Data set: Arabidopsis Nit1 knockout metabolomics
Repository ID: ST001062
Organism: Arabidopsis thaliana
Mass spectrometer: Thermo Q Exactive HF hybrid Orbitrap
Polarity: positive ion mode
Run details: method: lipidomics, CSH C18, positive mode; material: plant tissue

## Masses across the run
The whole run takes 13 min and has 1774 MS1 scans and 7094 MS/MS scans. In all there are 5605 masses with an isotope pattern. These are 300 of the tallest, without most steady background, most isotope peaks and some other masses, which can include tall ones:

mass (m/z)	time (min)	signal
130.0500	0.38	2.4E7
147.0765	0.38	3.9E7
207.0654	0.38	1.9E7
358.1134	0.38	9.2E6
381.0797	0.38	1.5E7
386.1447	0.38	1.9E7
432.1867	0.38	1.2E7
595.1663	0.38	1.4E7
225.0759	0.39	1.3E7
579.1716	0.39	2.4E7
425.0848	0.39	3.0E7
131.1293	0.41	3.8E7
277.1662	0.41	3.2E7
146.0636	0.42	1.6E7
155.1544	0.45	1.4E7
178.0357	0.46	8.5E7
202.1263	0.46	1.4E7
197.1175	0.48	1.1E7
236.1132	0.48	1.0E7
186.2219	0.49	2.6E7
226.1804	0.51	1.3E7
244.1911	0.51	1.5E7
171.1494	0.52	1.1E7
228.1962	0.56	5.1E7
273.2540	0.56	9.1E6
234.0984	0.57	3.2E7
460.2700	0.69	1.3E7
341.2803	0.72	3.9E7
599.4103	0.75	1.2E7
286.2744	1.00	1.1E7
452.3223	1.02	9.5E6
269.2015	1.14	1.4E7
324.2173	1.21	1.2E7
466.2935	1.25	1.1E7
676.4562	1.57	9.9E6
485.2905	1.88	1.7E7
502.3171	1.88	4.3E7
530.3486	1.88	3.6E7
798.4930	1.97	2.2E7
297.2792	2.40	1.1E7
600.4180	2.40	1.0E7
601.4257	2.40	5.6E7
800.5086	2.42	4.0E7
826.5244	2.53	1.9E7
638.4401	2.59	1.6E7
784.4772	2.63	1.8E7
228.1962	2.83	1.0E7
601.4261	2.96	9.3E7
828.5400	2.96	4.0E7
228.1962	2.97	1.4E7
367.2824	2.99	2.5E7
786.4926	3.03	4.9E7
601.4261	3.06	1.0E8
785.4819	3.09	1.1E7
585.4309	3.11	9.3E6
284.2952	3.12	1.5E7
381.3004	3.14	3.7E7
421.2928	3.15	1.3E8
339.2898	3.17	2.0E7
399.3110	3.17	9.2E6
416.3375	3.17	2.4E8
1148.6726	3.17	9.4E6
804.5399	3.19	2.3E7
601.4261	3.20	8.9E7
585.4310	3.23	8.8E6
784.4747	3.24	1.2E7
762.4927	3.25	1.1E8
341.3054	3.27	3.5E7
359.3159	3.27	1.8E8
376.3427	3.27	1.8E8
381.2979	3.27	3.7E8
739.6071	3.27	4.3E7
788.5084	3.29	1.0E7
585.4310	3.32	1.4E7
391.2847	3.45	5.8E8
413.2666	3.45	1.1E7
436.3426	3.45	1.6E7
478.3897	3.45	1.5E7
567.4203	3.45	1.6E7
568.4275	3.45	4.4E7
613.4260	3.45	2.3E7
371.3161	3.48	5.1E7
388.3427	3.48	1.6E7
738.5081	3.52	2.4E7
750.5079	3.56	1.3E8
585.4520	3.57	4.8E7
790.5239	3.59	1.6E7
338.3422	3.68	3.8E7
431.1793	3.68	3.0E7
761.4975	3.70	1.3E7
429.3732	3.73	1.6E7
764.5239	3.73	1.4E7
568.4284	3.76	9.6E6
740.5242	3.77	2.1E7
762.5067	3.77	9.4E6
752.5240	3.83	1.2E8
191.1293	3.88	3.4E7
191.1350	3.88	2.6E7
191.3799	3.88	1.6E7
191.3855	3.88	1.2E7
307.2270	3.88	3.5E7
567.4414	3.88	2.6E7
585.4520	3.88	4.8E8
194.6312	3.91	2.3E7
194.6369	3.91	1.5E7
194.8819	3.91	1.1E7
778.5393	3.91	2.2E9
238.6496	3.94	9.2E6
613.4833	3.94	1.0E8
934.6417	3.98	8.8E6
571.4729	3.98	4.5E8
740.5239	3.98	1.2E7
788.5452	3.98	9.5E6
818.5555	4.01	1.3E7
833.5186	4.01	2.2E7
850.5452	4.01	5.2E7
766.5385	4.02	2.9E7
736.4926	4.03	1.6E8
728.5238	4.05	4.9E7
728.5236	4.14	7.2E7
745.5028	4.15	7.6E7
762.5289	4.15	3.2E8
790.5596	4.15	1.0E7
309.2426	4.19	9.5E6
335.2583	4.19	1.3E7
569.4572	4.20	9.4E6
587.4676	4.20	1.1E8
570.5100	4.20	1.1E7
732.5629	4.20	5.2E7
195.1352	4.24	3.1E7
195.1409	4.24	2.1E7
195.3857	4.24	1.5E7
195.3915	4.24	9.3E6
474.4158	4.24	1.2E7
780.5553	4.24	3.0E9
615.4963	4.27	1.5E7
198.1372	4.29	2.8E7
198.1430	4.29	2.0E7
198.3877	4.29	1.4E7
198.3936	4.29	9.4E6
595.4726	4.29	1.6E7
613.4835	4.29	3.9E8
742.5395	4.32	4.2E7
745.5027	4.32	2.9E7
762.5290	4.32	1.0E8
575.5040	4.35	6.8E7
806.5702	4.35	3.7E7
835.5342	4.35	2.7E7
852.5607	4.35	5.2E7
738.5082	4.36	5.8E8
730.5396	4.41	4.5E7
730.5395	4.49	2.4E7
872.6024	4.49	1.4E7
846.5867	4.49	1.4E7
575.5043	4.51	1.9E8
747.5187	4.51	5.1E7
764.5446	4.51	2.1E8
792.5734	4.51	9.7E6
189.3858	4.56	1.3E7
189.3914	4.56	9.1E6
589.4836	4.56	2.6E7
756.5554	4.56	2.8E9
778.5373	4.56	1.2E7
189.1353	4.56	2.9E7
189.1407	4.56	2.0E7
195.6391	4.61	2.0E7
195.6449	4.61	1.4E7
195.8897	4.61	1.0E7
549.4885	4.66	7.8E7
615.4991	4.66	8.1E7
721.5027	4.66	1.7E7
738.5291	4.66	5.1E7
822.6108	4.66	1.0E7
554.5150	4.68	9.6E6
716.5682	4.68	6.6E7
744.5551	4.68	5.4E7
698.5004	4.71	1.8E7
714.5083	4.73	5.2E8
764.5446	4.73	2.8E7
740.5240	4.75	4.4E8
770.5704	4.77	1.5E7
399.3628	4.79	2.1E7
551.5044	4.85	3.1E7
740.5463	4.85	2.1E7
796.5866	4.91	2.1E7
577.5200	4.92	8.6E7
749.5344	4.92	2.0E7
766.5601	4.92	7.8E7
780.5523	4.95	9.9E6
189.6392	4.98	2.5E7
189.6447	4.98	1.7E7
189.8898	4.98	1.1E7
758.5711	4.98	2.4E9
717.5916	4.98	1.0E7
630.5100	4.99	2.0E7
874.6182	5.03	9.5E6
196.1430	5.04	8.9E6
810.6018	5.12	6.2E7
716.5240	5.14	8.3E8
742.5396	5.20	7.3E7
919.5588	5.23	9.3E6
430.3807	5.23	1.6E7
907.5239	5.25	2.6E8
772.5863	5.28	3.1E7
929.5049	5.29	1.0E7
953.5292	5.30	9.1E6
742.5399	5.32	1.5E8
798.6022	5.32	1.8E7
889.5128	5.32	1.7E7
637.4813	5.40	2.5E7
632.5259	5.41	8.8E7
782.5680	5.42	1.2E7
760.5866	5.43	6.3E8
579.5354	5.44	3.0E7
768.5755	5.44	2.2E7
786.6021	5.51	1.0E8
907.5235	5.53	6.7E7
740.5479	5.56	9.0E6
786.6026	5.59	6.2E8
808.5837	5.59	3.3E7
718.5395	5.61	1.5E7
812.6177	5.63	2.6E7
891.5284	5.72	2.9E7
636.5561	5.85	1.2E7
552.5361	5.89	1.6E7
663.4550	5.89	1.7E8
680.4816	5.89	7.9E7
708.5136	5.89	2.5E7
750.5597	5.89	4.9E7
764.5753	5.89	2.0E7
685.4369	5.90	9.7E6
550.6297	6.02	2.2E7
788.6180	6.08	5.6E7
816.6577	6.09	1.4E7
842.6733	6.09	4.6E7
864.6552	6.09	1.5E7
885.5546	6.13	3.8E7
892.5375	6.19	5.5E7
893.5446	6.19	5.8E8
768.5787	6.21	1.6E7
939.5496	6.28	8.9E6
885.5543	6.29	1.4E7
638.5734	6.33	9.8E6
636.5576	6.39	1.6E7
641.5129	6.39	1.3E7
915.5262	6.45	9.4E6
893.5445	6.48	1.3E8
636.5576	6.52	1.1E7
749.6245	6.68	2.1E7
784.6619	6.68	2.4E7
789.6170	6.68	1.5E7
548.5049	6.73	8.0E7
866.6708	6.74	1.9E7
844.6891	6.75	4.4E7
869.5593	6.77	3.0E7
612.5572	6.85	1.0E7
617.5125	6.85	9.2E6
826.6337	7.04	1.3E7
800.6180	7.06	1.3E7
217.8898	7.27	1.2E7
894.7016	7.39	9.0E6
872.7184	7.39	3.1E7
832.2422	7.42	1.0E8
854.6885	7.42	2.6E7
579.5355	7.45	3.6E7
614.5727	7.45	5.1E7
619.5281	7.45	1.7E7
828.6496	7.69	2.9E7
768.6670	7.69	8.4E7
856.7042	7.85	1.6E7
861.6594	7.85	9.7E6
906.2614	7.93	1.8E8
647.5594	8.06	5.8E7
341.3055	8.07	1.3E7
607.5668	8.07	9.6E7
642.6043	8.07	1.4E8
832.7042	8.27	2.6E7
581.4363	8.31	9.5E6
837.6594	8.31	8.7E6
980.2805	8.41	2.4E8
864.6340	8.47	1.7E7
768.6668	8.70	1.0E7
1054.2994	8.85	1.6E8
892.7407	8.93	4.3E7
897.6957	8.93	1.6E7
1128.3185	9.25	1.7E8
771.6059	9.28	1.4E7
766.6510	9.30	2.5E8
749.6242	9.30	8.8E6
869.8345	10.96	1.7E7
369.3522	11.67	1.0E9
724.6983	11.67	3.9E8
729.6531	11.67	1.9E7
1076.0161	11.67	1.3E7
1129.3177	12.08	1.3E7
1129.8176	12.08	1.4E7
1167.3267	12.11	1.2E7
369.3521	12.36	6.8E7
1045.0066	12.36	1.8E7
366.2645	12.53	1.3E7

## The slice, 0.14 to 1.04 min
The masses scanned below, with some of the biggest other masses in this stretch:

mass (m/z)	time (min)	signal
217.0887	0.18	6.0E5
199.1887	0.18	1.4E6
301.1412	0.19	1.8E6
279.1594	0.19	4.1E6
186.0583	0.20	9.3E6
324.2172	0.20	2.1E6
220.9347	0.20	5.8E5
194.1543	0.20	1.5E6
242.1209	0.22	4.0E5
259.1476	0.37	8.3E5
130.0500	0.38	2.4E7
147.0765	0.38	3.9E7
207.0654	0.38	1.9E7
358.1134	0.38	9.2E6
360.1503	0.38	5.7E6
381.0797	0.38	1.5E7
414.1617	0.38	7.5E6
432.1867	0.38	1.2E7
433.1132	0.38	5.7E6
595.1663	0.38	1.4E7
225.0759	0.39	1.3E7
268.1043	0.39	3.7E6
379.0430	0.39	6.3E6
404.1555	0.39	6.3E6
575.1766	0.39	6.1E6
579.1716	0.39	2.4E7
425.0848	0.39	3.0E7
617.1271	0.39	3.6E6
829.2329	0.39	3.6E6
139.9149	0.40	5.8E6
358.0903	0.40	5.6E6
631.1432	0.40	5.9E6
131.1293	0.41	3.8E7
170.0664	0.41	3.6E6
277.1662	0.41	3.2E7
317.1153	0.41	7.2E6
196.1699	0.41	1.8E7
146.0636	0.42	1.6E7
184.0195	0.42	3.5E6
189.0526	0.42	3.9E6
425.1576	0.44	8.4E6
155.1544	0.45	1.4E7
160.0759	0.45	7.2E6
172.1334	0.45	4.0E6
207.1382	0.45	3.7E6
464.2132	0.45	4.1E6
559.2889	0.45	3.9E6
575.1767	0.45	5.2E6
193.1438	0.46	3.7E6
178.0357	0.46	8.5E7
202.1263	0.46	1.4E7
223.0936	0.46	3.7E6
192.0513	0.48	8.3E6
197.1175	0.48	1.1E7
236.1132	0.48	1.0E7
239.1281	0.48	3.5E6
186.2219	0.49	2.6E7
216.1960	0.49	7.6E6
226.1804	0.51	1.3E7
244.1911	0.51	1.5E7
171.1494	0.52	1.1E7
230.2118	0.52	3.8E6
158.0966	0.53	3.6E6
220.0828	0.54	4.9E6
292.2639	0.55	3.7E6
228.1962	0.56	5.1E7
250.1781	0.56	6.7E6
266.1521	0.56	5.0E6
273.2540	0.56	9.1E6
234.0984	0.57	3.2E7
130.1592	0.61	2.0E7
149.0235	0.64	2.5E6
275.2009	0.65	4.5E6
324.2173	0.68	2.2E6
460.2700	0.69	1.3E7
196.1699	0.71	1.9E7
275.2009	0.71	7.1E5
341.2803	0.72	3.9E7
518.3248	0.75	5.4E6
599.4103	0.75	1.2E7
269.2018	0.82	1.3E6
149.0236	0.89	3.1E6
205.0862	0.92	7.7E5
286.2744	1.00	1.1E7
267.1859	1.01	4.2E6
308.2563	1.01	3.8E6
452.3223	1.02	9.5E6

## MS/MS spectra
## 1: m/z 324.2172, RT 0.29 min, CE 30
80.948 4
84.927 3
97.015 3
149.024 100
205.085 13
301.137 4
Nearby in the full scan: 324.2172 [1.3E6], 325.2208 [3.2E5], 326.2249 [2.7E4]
Likely formula C18H26O4 ([M+NH4]+, ion C18H30NO4+). Estimated probability 0.98.
Annotated peaks: m/z 149.024 C8H5O3+
Candidates for C18H26O4 [M+NH4]+, with the chance of each: 12% 1-O-butyl 2-O-hexyl benzene-1,2-dicarboxylate, CCCCCCOC(=O)c1ccccc1C(=O)OCCCC | 88% something else

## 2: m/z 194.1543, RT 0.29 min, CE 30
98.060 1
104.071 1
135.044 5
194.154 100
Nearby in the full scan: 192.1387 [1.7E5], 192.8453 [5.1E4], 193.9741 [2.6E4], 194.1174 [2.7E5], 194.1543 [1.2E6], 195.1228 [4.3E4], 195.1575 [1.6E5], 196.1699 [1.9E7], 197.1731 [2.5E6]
Composition C12H20NO+; not identified further. Another ion of the same compound would help confirm this.

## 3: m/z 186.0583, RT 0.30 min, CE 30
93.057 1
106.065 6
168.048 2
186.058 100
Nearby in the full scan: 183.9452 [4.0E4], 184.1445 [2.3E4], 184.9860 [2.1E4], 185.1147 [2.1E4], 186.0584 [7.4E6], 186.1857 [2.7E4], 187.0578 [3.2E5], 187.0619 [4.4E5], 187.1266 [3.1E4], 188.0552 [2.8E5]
Tentative composition C8H12NO2S+. The call may need more than this one scan. Estimated probability 0.65.
Annotated peaks: m/z 186.058 C8H12NO2S+ (precursor) | m/z 168.048 C8H10NOS+ (H2O lost) | m/z 106.065 C7H8N+ (CH4O2S lost) | m/z 93.057 C6H7N+•

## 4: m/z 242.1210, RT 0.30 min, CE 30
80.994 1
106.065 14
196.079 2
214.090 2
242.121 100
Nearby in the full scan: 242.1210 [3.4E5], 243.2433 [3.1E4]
Likely formula C12H19NO2S ([M+H]+, ion C12H20NO2S+). A better scan would help confirm this. Estimated probability 0.70.
Annotated peaks: m/z 242.121 C12H20NO2S+ (precursor) | m/z 214.090 C10H16NO2S+ (C2H4 lost) | m/z 196.079 C10H14NOS+ (C2H6O lost) | m/z 106.065 C7H8N+

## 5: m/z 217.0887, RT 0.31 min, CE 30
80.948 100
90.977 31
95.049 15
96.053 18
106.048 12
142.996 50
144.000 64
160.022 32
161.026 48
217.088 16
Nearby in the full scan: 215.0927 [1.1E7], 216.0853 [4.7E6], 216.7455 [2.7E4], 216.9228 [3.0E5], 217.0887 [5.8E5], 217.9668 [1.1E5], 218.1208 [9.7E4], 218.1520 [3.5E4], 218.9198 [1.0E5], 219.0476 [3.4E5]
Mass differences fit C4H8 to 161.026. Low-mass fragments fit 95.049 C6H7O+. No formula scored well. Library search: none.

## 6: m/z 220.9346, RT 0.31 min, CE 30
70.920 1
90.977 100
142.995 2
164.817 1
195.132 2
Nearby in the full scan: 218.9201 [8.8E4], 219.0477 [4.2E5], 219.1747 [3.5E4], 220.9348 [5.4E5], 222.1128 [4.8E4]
Likely inorganic or metal-containing ion. Estimated probability 0.65.

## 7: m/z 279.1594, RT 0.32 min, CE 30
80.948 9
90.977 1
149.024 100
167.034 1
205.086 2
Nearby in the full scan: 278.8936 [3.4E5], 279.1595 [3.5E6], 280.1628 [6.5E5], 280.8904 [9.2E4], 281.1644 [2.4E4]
Likely formula C16H22O4 ([M+H]+, ion C16H23O4+). Estimated probability 0.77. Likely class: Benzene and substituted derivatives.
Annotated peaks: m/z 149.024 C8H5O3+
Candidates for C16H22O4 [M+H]+, with the chance of each: 41% Dibutyl phthalate, CCCCOC(=O)c1ccccc1C(=O)OCCCC | 5% Diisobutyl phthalate, CC(C)COC(=O)c1ccccc1C(=O)OCC(C)C | 4% Octyl hydrogen phthalate, CCCCCCCCOC(=O)c1ccccc1C(=O)O | 50% something else

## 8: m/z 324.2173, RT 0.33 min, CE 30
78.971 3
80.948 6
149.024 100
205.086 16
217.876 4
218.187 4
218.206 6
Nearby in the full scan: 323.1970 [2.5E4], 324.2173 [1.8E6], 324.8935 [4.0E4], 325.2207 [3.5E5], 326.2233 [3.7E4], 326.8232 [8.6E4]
Likely formula C18H26O4 ([M+NH4]+, ion C18H30NO4+). Estimated probability 0.97. Likely class: Benzene and substituted derivatives.
Annotated peaks: m/z 149.024 C8H5O3+
Candidates for C18H26O4 [M+NH4]+, with the chance of each: 12% 1-O-butyl 2-O-hexyl benzene-1,2-dicarboxylate, CCCCCCOC(=O)c1ccccc1C(=O)OCCCC | 88% something else

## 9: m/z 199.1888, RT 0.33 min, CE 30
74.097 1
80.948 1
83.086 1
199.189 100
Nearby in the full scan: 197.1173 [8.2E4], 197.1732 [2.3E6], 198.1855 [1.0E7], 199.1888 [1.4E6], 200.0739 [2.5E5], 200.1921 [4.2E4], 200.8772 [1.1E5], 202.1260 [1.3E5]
Tentative composition C12H24NO+. The selected precursor is its M+1 isotope peak. Estimated probability 0.85.

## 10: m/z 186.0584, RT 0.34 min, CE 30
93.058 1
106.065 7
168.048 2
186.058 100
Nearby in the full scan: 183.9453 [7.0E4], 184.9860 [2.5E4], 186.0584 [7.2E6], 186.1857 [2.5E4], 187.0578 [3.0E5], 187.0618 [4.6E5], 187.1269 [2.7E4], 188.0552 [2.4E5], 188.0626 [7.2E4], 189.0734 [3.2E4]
Tentative composition C8H12NO2S+. The call may need more than this one scan. Estimated probability 0.72.
Annotated peaks: m/z 186.058 C8H12NO2S+ (precursor) | m/z 168.048 C8H10NOS+ (H2O lost) | m/z 106.065 C7H8N+ (CH4O2S lost) | m/z 93.058 C6H7N+•

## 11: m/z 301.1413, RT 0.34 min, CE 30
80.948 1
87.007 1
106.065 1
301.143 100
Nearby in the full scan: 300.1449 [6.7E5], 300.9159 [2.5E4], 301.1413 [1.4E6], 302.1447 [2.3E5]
Composition C16H22NaO4+; not identified further. Another ion of the same compound would help confirm this.

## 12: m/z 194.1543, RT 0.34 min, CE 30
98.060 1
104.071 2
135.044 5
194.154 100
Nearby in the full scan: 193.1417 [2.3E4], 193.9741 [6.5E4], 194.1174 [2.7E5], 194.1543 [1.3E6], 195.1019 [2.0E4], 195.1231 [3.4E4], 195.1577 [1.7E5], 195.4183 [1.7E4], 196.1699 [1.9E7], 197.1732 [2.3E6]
Tentative composition C12H20NO+. Another ion of the same compound would help confirm this.

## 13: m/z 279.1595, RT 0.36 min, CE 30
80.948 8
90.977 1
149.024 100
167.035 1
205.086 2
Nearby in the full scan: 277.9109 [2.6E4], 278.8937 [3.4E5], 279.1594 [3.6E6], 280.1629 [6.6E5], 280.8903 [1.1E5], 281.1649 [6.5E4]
Likely formula C16H22O4 ([M+H]+, ion C16H23O4+). Estimated probability 0.77. Likely class: Benzene and substituted derivatives.
Annotated peaks: m/z 149.024 C8H5O3+
Candidates for C16H22O4 [M+H]+, with the chance of each: 41% Dibutyl phthalate, CCCCOC(=O)c1ccccc1C(=O)OCCCC | 6% Diisobutyl phthalate, CC(C)COC(=O)c1ccccc1C(=O)OCC(C)C | 4% Octyl hydrogen phthalate, CCCCCCCCOC(=O)c1ccccc1C(=O)O | 49% something else

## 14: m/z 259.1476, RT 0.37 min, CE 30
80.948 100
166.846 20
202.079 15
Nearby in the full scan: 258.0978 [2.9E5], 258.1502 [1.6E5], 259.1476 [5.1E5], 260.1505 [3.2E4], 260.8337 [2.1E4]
Tentative composition C12H23N2O2S+. Another ion of the same compound would help confirm this.

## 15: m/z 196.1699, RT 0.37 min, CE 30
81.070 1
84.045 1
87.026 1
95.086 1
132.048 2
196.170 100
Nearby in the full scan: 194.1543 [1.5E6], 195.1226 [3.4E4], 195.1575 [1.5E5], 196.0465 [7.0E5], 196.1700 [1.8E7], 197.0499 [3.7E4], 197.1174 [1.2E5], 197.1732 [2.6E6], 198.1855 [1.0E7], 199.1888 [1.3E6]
Tentative composition C12H22NO+.

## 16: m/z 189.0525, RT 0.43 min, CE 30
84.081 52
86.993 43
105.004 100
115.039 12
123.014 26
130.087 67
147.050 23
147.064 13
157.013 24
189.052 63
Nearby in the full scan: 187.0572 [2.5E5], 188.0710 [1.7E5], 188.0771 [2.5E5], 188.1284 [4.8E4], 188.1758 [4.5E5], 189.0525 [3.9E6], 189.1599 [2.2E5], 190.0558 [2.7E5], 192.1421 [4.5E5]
Low-mass fragments fit 157.013 C6H5O5+, 115.039 C5H7O3+, 84.081 C5H10N+. Commonly read as 84.081 (lysine or pipecolate immonium), though other structures fit. No formula scored well. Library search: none.

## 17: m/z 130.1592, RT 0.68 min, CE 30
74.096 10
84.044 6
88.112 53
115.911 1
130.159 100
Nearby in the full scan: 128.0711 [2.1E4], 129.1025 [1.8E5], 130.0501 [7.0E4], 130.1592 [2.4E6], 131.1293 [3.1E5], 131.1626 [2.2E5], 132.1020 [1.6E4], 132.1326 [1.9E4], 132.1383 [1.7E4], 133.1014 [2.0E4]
Composition C8H20N+; not identified further. Estimated probability 1.00.
Annotated peaks: m/z 130.159 C8H20N+ (precursor) | m/z 88.112 C5H14N+ (C3H6 lost) | m/z 74.096 C4H12N+ (C4H8 lost)

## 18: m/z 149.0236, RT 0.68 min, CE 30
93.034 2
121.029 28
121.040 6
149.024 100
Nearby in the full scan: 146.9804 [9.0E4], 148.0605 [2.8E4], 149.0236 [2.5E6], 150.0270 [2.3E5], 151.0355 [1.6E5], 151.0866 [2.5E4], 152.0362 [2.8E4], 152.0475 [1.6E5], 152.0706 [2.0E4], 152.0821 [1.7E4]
Composition C8H5O3+; not identified further. May be an in-source fragment. Estimated probability 1.00.
Annotated peaks: m/z 149.024 C8H5O3+ (precursor) | m/z 121.029 C7H5O2+ (CO lost) | m/z 93.034 C6H5O+ (C2O2 lost)

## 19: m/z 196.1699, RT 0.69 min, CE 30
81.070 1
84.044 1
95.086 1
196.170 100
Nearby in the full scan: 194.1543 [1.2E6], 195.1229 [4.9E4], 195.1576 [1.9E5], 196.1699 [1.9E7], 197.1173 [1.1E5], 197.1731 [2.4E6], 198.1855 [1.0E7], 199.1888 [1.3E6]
Composition C12H22NO+; not identified further. Estimated probability 1.00.
Annotated peaks: m/z 196.170 C12H22NO+ (precursor) | m/z 95.086 C7H11+ | m/z 84.044 C4H6NO+ | m/z 81.070 C6H9+

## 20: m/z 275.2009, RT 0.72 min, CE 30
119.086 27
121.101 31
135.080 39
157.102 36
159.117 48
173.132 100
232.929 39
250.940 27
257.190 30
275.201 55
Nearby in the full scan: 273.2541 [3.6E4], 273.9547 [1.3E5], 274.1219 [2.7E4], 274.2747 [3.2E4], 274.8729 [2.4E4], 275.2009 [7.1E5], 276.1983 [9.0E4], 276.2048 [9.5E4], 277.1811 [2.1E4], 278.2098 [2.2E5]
Composition C18H27O2+; not identified further. Estimated probability 0.99.
Annotated peaks: m/z 275.201 C18H27O2+ (precursor) | m/z 257.190 C18H25O+ (H2O lost) | m/z 173.132 C13H17+ | m/z 159.117 C12H15+ | m/z 157.102 C12H13+ | m/z 135.080 C9H11O+ | m/z 121.101 C9H13+ | m/z 119.086 C9H11+
Candidates for C18H26O2 [M+H]+, with the chance of each: 14% CC(=O)C=CC=C(C)C=CC1=C(C)C(O)CCC1(C)C | 9% Apo-13-zeaxanthinone, CC(=O)C=CC=C(C)C=CC1=C(C)CC(O)CC1(C)C | 77% something else

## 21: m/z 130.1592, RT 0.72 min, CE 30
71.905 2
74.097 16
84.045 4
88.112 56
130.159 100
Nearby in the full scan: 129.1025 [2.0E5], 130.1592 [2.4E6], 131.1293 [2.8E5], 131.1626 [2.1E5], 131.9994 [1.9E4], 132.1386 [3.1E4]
Composition C8H20N+; not identified further. Estimated probability 1.00.
Annotated peaks: m/z 130.159 C8H20N+ (precursor) | m/z 88.112 C5H14N+ (C3H6 lost) | m/z 74.097 C4H12N+ (C4H8 lost)

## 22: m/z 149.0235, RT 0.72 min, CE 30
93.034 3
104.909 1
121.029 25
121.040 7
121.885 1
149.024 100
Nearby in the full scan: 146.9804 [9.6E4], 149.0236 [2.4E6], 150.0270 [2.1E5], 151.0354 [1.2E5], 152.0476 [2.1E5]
Composition C8H5O3+; not identified further. May be an in-source fragment. Estimated probability 1.00.
Annotated peaks: m/z 149.024 C8H5O3+ (precursor) | m/z 121.029 C7H5O2+ (CO lost) | m/z 93.034 C6H5O+ (C2O2 lost)

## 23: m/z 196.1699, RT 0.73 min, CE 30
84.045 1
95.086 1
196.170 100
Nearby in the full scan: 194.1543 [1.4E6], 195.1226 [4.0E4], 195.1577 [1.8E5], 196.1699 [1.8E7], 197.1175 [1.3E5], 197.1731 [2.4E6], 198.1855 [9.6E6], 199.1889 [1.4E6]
Composition C12H22NO+; not identified further. Estimated probability 0.99.
Annotated peaks: m/z 196.170 C12H22NO+ (precursor) | m/z 95.086 C7H11+ | m/z 84.045 C4H6NO+

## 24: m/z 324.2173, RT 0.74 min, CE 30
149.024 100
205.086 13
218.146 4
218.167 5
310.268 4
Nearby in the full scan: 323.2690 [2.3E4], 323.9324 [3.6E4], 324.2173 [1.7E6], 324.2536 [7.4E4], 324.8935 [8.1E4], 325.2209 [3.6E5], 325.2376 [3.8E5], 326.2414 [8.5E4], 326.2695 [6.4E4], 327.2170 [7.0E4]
Composition C18H30NO4+; not identified further. Estimated probability 0.92. Likely class: Benzene and substituted derivatives.
Annotated peaks: m/z 149.024 C8H5O3+

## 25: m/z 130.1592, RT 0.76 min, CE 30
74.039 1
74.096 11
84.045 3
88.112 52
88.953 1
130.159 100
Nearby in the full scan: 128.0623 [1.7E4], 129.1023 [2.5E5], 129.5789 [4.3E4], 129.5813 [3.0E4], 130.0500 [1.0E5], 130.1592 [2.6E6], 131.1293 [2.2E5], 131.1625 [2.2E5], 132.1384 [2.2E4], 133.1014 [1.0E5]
Composition C8H20N+; not identified further. Estimated probability 1.00.
Annotated peaks: m/z 130.159 C8H20N+ (precursor) | m/z 88.112 C5H14N+ (C3H6 lost) | m/z 74.096 C4H12N+ (C4H8 lost)

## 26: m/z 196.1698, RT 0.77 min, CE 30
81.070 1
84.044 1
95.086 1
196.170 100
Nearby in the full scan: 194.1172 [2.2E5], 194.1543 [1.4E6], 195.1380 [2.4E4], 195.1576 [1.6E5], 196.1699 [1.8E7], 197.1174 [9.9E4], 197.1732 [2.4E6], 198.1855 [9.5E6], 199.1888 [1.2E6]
Composition C12H22NO+; not identified further. Estimated probability 1.00.
Annotated peaks: m/z 196.170 C12H22NO+ (precursor) | m/z 95.086 C7H11+ | m/z 84.044 C4H6NO+ | m/z 81.070 C6H9+

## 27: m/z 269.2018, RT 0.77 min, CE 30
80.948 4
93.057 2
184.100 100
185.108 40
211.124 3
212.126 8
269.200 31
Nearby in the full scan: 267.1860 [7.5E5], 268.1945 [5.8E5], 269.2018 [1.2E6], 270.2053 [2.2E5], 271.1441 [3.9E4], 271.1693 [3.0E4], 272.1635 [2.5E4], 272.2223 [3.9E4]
C18H24N2, seen as [M+H]+; assigned to 6PPD, CC(C)CC(C)Nc1ccc(Nc2ccccc2)cc1. Estimated probability 0.97.
Annotated peaks: m/z 269.200 C18H25N2+ (precursor) | m/z 185.108 C12H13N2+ (C6H12 lost) | m/z 184.100 C12H12N2+•
Candidates for C18H24N2 [M+H]+, with the chance of each: 97% 6PPD, CC(C)CC(C)Nc1ccc(Nc2ccccc2)cc1 | 3% something else

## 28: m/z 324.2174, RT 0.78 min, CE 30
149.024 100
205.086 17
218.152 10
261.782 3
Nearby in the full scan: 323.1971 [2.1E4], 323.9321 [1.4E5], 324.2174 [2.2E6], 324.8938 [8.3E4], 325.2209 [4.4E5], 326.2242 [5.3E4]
Composition C18H30NO4+; not identified further. Estimated probability 0.99.
Annotated peaks: m/z 149.024 C8H5O3+

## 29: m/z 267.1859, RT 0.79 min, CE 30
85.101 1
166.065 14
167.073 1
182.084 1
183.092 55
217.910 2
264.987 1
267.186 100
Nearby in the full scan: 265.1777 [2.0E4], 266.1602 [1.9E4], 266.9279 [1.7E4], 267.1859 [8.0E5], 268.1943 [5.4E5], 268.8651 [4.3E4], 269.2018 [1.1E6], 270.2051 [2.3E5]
Composition C18H23N2+; not identified further. Estimated probability 1.00.
Annotated peaks: m/z 267.186 C18H23N2+ (precursor) | m/z 183.092 C12H11N2+ (C6H12 lost) | m/z 166.065 C12H8N+
Candidates for C18H22N2 [M+H]+, with the chance of each: 30% CC(C)CC(C)N=C1C=CC(=Nc2ccccc2)C=C1 | 4% CCC(C)C(C)N=C1C=CC(=Nc2ccccc2)C=C1 | 66% something else

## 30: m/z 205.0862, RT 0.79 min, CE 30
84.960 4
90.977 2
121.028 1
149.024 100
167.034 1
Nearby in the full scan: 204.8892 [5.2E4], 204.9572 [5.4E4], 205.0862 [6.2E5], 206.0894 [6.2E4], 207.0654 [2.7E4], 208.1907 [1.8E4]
Composition C12H13O3+; not identified further. May be an in-source fragment. Estimated probability 1.00.
Annotated peaks: m/z 149.024 C8H5O3+ (C4H8 lost)

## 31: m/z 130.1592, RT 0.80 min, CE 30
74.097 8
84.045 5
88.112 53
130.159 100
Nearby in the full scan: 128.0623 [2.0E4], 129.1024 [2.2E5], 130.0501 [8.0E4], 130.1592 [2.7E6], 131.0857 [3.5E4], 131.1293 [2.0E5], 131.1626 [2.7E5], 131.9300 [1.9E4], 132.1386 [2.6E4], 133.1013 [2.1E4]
Composition C8H20N+; not identified further. Estimated probability 1.00.
Annotated peaks: m/z 130.159 C8H20N+ (precursor) | m/z 88.112 C5H14N+ (C3H6 lost) | m/z 74.097 C4H12N+ (C4H8 lost)

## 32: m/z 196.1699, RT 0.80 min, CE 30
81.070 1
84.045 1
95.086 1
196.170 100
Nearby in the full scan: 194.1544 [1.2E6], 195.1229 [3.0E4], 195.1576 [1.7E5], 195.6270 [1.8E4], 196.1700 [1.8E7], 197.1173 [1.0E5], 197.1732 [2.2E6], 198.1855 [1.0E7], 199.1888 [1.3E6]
Composition C12H22NO+; not identified further. Estimated probability 1.00.
Annotated peaks: m/z 196.170 C12H22NO+ (precursor) | m/z 95.086 C7H11+ | m/z 84.045 C4H6NO+ | m/z 81.070 C6H9+

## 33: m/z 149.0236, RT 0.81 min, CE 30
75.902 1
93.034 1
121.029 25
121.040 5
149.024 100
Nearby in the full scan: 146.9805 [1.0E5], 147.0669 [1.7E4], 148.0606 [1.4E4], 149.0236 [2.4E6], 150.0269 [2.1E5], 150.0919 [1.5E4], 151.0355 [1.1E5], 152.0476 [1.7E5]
Composition C8H5O3+; not identified further. Estimated probability 1.00.
Annotated peaks: m/z 149.024 C8H5O3+ (precursor) | m/z 121.029 C7H5O2+ (CO lost) | m/z 93.034 C6H5O+ (C2O2 lost)

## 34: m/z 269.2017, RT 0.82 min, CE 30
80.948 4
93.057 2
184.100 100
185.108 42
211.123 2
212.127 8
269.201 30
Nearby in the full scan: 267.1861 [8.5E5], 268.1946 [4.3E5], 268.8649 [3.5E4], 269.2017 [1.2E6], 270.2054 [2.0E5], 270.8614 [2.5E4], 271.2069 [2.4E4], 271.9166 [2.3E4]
C18H24N2, seen as [M+H]+; assigned to 6PPD, CC(C)CC(C)Nc1ccc(Nc2ccccc2)cc1. Estimated probability 0.97. Likely class: Organonitrogen compounds.
Annotated peaks: m/z 269.201 C18H25N2+ (precursor) | m/z 185.108 C12H13N2+ (C6H12 lost) | m/z 184.100 C12H12N2+•
Candidates for C18H24N2 [M+H]+, with the chance of each: 97% 6PPD, CC(C)CC(C)Nc1ccc(Nc2ccccc2)cc1 | 3% something else

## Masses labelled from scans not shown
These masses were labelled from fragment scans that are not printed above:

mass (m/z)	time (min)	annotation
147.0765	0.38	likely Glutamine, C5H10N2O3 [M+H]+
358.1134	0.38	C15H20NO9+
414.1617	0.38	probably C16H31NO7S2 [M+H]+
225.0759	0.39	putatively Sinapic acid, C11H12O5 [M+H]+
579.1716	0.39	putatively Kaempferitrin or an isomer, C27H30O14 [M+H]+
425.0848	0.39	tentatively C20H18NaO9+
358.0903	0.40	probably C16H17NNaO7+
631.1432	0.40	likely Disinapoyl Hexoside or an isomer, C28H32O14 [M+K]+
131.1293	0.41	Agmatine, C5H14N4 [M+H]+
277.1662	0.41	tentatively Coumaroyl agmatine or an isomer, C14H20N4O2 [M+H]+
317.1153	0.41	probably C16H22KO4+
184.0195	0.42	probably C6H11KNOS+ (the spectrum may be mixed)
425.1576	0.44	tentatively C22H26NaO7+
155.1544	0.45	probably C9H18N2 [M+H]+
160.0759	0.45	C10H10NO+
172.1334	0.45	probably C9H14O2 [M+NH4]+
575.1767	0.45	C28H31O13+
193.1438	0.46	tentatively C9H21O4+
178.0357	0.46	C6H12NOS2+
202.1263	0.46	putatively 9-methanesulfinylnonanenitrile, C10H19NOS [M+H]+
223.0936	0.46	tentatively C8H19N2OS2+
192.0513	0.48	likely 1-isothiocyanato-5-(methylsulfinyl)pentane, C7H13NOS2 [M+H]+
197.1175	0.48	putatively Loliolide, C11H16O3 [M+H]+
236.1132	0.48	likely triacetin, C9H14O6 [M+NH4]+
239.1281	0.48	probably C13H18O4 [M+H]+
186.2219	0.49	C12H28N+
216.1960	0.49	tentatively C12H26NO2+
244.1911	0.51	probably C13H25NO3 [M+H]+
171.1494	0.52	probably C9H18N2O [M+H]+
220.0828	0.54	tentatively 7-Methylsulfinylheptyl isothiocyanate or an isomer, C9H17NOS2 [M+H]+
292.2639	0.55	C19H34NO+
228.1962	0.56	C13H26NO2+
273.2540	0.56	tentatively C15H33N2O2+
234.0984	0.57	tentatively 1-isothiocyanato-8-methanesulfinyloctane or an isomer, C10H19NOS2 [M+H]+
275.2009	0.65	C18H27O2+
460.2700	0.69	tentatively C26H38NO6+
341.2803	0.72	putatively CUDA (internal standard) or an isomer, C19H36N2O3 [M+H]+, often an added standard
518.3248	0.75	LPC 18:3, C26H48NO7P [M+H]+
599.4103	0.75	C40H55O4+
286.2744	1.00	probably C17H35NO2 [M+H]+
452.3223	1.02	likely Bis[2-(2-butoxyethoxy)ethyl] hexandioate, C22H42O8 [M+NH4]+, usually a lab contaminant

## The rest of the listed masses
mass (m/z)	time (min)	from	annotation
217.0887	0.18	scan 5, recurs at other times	unlabelled (perhaps background, or a peak's tail)
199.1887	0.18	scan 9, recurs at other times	perhaps an isotope peak of C12H24NO+ (perhaps background, or a peak's tail)
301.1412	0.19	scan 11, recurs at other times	probably C16H22NaO4+ (perhaps background, or a peak's tail)
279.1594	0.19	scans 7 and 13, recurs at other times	probably C16H22O4 [M+H]+ (perhaps background, or a peak's tail)
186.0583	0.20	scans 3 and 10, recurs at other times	tentatively C8H12NO2S+ (perhaps background, or a peak's tail)
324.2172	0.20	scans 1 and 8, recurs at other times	probably C18H26O4 [M+NH4]+ (perhaps background, or a peak's tail)
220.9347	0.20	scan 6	probably an inorganic or metal-containing ion
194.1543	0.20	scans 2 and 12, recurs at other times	probably C12H20NO+ (perhaps background, or a peak's tail)
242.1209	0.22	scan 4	probably C12H19NO2S [M+H]+
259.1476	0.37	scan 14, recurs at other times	tentatively C12H23N2O2S+ (perhaps background, or a peak's tail)
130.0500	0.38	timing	probably [M+H-NH3]+ of the molecule that gives 147.0765 (likely Glutamine)
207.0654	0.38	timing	probably [M+H-H2O]+ of the molecule that gives 225.0759 (putatively Sinapic acid)
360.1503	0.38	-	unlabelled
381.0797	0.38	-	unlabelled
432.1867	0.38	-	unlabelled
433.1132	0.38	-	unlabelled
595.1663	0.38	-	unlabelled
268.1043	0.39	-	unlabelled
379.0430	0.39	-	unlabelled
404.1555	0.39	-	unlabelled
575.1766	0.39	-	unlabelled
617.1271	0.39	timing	probably [M+K]+ of the molecule that gives 579.1716 (putatively Kaempferitrin or an isomer)
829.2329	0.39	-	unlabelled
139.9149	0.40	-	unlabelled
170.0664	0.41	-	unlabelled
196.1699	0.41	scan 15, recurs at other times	tentatively C12H22NO+ (perhaps background, or a peak's tail)
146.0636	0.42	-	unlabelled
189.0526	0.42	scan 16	unlabelled
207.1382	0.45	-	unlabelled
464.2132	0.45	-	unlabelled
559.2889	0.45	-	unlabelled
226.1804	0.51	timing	probably [M+H-H2O]+ of the molecule that gives 244.1911 (C13H25NO3)
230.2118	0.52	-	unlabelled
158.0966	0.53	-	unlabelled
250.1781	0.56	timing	probably [M+Na]+ of the molecule that gives 228.1962 (C13H25NO2)
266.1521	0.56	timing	probably [M+K]+ of the molecule that gives 228.1962 (C13H25NO2)
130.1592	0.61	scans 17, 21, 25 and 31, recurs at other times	C8H20N+ (perhaps background, or a peak's tail)
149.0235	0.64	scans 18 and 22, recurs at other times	C8H5O3+ (perhaps background, or a peak's tail)
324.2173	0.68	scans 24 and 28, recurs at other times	C18H30NO4+ (perhaps background, or a peak's tail)
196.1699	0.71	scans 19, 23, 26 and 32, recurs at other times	C12H22NO+ (perhaps background, or a peak's tail)
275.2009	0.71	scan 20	C18H27O2+
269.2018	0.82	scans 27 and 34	6PPD, C18H24N2 [M+H]+, usually a lab contaminant
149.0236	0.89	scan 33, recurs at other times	C8H5O3+ (perhaps background, or a peak's tail)
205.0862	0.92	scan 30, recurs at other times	C12H13O3+ (perhaps background, or a peak's tail)
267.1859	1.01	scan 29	C18H23N2+
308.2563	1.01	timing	probably [M+Na]+ of the molecule that gives 286.2744 (C17H35NO2)

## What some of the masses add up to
- At 0.38 min, 2 masses probably come from one molecule, likely Glutamine (C5H10N2O3): 147.0765 [M+H]+ and 130.0500 [M+H-NH3]+.
- At 0.39 min, 2 masses probably come from one molecule, putatively Kaempferitrin or an isomer (C27H30O14): 579.1716 [M+H]+ and 617.1271 [M+K]+.
- At 0.39 min, 2 masses probably come from one molecule, putatively Sinapic acid (C11H12O5): 225.0759 [M+H]+ and 207.0654 [M+H-H2O]+.
- At 0.51 min, 2 masses probably come from one molecule, C13H25NO3: 244.1911 [M+H]+ and 226.1804 [M+H-H2O]+.
- At 0.56 min, 3 masses probably come from one molecule, C13H25NO2: 228.1962 [M+H]+, 250.1781 [M+Na]+ and 266.1521 [M+K]+.
- At 1.00 min, 2 masses probably come from one molecule, C17H35NO2: 286.2744 [M+H]+ and 308.2563 [M+Na]+.